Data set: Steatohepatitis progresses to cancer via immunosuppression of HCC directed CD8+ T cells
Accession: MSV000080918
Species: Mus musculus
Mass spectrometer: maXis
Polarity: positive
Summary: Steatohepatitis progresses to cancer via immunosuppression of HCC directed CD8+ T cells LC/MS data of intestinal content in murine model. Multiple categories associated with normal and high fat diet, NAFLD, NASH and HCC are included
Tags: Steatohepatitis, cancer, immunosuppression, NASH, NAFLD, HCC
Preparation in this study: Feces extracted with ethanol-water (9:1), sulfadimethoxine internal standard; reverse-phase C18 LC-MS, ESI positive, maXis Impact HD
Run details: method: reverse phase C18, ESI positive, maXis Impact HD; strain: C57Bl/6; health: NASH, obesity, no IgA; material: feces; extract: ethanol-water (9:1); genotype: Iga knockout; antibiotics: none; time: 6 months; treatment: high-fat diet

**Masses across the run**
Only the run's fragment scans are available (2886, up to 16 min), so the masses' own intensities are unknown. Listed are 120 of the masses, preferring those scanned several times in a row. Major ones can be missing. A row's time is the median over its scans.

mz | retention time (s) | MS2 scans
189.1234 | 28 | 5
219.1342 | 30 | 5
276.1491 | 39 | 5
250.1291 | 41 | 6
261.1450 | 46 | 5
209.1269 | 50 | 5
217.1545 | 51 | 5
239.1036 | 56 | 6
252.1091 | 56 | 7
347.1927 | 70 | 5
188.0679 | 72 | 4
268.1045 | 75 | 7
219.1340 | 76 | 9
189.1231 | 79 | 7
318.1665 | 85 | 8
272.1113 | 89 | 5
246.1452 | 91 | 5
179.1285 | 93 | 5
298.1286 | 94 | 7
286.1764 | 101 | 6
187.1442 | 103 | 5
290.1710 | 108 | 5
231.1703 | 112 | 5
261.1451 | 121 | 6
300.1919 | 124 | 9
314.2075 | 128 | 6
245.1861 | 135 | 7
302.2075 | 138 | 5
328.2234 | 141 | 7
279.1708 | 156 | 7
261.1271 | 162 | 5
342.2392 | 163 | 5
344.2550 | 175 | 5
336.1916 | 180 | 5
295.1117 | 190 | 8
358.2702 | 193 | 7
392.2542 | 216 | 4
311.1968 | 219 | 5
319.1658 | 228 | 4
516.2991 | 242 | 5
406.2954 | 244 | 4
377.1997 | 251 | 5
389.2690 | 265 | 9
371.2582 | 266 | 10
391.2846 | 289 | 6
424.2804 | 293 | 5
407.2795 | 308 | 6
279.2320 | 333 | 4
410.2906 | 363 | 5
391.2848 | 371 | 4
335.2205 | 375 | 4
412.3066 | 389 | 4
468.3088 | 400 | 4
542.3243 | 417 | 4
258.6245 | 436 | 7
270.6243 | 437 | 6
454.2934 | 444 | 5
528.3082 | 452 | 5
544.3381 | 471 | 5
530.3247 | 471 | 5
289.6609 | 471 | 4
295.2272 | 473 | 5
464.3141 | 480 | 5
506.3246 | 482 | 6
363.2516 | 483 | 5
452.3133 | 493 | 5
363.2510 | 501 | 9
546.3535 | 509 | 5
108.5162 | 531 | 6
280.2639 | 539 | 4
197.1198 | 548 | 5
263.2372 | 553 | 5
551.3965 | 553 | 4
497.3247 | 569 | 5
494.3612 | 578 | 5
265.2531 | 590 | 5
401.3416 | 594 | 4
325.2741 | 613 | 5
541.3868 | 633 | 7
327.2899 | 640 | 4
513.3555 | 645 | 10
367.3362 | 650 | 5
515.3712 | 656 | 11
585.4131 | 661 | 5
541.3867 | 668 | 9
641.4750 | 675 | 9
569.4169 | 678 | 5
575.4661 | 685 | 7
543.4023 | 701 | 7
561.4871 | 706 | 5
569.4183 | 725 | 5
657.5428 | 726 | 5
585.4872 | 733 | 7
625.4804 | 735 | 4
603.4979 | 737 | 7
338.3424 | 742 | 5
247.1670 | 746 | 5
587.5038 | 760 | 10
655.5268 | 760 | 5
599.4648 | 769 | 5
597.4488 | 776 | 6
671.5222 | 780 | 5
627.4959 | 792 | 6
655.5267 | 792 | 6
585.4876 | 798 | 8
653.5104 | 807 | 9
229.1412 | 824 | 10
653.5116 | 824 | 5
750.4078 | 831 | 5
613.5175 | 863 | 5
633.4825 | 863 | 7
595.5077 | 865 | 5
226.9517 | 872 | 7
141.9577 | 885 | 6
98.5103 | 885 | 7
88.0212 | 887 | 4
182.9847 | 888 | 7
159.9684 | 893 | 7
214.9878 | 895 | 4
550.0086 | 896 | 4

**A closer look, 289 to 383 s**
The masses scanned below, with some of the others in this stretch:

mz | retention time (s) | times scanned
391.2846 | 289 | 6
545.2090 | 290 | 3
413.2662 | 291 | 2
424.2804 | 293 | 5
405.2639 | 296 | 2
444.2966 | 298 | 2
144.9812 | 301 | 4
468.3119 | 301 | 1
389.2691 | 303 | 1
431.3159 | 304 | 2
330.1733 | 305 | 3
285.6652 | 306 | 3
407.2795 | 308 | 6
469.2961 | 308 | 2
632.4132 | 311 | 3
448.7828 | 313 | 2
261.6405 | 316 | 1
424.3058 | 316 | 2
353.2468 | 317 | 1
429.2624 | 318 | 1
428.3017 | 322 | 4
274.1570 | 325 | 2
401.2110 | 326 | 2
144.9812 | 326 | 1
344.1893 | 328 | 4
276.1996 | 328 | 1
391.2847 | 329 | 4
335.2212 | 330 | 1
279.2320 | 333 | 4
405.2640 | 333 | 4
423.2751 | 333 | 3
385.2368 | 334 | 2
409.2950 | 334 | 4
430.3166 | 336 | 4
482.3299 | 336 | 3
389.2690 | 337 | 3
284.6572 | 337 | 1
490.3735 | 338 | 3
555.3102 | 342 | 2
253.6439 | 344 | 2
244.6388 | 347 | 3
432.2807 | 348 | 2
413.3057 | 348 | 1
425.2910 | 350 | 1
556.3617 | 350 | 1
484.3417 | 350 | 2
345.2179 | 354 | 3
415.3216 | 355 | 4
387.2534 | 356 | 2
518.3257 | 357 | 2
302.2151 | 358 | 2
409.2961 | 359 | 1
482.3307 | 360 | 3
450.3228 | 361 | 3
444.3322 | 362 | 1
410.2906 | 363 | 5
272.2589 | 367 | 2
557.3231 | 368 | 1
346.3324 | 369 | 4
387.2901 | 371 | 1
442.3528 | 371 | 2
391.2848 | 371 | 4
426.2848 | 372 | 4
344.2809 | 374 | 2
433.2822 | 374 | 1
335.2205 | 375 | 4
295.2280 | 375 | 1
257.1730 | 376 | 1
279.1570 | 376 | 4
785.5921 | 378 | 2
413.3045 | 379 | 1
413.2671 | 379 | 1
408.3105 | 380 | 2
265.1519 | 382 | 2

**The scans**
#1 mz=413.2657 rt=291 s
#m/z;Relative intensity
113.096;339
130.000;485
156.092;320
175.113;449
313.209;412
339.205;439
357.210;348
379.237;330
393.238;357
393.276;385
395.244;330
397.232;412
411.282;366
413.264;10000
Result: Tentative composition C24H38NaO4+. This scan alone may not settle the call.

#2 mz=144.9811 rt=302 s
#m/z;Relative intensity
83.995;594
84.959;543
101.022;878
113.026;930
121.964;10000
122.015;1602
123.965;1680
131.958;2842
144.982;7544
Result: Likely inorganic or metal-containing ion. (p = 0.80)

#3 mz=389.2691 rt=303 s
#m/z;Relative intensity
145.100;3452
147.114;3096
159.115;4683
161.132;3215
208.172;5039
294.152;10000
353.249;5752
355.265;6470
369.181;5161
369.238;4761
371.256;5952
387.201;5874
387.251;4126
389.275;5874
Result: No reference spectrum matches. Formula: undetermined. Losses from the precursor: H2O to 371.256. By mass alone: 161.132 C12H17+, 145.100 C11H13+.

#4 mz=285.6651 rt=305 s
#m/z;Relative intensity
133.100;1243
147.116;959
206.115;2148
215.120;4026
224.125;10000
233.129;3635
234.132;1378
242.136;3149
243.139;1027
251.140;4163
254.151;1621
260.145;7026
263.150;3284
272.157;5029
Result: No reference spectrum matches. Formula: undetermined.

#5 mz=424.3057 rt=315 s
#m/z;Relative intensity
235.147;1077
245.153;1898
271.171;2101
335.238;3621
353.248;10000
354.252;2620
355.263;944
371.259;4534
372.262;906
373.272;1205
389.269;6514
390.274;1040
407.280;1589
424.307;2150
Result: The ion is C24H42NO5+. This scan alone may not settle the call.

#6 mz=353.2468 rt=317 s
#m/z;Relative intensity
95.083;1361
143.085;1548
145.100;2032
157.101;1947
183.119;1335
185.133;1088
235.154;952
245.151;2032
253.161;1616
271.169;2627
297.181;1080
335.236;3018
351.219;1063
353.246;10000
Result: Tentative composition C24H33O2+. This scan alone may not settle the call.

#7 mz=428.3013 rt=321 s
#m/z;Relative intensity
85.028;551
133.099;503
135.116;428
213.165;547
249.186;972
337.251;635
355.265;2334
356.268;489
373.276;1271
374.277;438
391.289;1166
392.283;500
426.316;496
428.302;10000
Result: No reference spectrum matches. Formula: undetermined. By mass alone: 135.116 C10H15+, 85.028 C4H5O2+.

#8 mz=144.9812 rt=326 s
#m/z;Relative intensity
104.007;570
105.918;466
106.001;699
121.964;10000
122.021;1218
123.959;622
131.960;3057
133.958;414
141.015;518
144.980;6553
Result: Likely inorganic or metal-containing ion. (p = 0.80)

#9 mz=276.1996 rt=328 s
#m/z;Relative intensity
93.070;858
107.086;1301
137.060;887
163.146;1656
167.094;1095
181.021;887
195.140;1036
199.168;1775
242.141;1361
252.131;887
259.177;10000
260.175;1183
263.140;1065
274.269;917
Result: Tentative composition C14H30NO2S+. This scan alone may not settle the call. Some main peaks are unassigned, so the spectrum may be mixed.

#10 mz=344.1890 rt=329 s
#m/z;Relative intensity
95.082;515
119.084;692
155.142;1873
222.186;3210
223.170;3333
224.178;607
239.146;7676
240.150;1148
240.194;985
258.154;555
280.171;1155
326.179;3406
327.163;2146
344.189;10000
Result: Tentative composition C17H30NO4S+. This scan alone may not settle the call.

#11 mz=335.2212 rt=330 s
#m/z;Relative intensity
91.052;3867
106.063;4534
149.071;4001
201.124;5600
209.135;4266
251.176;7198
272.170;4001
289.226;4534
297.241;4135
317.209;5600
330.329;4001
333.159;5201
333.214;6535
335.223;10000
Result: Tentative composition C20H31O4+. This scan alone may not settle the call. Some main peaks are unassigned, so the spectrum may be mixed.

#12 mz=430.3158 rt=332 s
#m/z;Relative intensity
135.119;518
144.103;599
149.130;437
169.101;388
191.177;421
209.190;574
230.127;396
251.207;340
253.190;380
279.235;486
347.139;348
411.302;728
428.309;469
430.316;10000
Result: Tentative composition C23H44NO6+. This scan alone may not settle the call.

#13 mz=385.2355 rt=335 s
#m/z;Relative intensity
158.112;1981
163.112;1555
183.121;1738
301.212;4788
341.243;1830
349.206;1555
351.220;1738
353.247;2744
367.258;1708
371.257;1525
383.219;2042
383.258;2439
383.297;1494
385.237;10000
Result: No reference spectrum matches. Formula: undetermined. Losses from the precursor: CO2 to 341.243.

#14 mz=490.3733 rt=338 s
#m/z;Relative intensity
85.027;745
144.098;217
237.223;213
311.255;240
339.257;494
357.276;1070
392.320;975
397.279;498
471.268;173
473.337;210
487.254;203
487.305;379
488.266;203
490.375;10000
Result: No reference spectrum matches. Formula: undetermined.

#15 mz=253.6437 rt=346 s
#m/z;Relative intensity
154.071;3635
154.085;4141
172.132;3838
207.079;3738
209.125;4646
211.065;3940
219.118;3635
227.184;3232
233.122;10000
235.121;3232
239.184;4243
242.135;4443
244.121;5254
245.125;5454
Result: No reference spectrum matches. Formula: undetermined.

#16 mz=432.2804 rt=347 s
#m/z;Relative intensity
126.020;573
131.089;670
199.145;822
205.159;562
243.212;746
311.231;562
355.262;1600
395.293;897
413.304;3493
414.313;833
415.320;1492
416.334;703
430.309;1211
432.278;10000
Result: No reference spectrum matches. Formula: undetermined.

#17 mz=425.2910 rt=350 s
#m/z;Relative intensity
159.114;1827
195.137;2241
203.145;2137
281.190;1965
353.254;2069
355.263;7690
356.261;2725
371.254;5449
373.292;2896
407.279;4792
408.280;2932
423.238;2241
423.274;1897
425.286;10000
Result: The ion is C24H41O6+. This scan alone may not settle the call.

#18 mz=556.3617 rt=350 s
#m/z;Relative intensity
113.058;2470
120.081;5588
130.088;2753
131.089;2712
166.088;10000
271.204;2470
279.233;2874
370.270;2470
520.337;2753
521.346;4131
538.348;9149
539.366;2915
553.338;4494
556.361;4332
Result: The ion is C33H50NO6+. This scan alone may not settle the call.

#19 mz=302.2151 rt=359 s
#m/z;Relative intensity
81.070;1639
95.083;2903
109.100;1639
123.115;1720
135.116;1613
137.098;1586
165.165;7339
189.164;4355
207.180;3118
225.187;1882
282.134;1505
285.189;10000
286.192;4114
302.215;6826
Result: Tentative composition C16H32NO2S+. This scan alone may not settle the call.

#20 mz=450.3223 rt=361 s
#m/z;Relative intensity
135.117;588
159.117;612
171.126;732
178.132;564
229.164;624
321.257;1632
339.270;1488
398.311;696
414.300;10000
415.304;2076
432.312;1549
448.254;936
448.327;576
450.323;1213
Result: The ion is C26H44NO5+.

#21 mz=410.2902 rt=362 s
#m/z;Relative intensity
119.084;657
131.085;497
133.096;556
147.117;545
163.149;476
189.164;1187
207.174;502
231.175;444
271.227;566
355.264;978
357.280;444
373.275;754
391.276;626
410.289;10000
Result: Tentative composition C23H40NO5+.

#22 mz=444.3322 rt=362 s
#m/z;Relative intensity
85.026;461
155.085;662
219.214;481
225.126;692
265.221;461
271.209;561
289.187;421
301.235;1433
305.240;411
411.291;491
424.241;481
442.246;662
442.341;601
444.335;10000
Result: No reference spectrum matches. Formula: undetermined. By mass alone: 155.085 C12H11+.

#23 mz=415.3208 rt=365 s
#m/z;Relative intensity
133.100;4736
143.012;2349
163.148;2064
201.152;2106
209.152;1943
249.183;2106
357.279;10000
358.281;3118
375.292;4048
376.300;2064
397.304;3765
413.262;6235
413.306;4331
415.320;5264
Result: The ion is C27H43O3+.

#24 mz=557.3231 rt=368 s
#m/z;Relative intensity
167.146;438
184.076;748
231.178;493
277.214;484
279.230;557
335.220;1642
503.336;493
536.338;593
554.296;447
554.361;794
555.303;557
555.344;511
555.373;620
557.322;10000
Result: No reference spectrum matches. Formula: undetermined.

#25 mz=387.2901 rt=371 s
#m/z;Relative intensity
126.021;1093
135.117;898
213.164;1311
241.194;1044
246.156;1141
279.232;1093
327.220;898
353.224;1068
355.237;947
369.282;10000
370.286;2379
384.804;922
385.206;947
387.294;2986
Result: Tentative composition C25H39O3+.

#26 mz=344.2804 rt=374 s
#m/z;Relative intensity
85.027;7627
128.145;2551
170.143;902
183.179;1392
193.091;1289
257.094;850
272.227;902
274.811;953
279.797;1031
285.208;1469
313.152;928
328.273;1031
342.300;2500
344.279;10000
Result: The ion is C19H38NO4+. This scan alone may not settle the call.

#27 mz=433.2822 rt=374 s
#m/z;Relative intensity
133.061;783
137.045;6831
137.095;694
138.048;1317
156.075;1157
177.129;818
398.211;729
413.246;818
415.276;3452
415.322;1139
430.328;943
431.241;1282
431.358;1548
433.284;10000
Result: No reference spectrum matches. Formula: undetermined. By mass alone: 137.095 C9H13O+, 137.045 C5H5N4O+.

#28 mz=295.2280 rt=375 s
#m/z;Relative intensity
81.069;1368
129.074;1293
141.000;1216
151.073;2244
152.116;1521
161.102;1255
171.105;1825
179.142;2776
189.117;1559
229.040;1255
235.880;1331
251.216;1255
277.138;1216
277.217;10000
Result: The ion is C18H31O3+. This scan alone may not settle the call. Some main peaks are unassigned, so the spectrum may be mixed.

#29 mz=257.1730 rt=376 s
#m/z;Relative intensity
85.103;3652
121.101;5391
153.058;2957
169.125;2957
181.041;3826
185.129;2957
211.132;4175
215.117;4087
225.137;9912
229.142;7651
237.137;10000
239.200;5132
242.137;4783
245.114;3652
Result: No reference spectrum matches. Formula: undetermined. By mass alone: 121.101 C9H13+.

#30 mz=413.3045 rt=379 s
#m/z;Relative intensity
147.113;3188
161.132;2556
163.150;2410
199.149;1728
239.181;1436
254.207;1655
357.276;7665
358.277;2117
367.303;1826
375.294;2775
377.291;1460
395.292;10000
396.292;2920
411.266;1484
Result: Tentative composition C27H41O3+. This scan alone may not settle the call.

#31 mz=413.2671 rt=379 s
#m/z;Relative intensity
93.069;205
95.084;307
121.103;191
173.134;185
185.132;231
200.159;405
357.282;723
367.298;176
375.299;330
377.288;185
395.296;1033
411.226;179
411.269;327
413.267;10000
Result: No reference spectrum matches. Formula: undetermined. Losses from the precursor: HCl to 377.288. By mass alone: 93.069 C7H9+.

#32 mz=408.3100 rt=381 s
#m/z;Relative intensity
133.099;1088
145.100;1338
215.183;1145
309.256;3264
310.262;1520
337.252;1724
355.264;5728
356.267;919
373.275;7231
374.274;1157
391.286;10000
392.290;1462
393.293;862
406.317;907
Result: The ion is C24H42NO4+. This scan alone may not settle the call.

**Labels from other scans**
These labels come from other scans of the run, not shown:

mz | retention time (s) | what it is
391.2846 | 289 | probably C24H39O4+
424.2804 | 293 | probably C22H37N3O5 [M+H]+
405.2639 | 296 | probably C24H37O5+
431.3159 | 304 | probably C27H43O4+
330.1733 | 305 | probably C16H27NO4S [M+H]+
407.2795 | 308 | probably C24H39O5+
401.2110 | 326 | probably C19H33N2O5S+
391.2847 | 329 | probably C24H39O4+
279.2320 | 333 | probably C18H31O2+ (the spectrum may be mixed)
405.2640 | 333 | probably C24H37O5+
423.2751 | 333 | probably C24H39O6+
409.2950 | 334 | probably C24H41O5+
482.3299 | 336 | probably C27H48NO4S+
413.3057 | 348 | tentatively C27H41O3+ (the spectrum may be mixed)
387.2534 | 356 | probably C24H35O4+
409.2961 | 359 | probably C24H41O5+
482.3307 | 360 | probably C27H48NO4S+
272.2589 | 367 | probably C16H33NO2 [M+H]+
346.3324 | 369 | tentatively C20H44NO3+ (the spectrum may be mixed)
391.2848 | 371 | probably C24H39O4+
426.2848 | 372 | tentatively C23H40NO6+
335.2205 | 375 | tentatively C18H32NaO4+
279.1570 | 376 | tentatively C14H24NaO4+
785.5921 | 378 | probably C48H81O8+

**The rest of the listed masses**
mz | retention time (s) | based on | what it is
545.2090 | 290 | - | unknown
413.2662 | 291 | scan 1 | tentatively C24H38NaO4+
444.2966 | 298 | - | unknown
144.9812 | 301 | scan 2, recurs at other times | probably an inorganic or metal-containing ion (perhaps background, or a peak's tail)
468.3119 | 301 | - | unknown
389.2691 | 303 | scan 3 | unknown
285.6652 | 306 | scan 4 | unknown
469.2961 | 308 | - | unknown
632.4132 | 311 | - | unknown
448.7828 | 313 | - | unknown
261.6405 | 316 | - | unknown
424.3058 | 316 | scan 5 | probably C24H42NO5+
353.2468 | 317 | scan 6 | tentatively C24H33O2+
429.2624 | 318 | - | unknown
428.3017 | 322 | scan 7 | unknown
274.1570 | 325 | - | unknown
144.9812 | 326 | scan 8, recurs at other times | probably an inorganic or metal-containing ion (perhaps background, or a peak's tail)
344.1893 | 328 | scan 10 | tentatively C17H30NO4S+
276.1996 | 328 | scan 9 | tentatively C14H30NO2S+ (the spectrum may be mixed)
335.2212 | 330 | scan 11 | tentatively C20H31O4+ (the spectrum may be mixed)
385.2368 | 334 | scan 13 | unknown
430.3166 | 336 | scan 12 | tentatively C23H44NO6+
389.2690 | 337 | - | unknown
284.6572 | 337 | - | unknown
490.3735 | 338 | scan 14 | unknown
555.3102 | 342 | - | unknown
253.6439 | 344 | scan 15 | unknown
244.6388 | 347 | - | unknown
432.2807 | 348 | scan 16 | unknown
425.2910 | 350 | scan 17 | probably C24H41O6+
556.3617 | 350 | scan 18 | probably C33H50NO6+
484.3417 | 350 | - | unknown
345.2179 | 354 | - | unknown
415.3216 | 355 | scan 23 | probably C27H43O3+
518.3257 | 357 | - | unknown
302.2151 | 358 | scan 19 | tentatively C16H32NO2S+
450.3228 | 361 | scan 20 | probably C26H44NO5+
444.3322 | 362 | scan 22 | unknown
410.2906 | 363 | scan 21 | tentatively C23H40NO5+
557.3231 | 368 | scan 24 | unknown
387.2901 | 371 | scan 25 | tentatively C25H39O3+
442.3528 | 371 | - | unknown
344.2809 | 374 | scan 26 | probably C19H38NO4+
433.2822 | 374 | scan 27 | unknown
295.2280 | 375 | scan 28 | probably C18H31O3+ (the spectrum may be mixed)
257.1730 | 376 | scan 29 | unknown
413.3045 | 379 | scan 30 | tentatively C27H41O3+
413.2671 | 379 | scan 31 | unknown
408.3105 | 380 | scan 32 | probably C24H42NO4+
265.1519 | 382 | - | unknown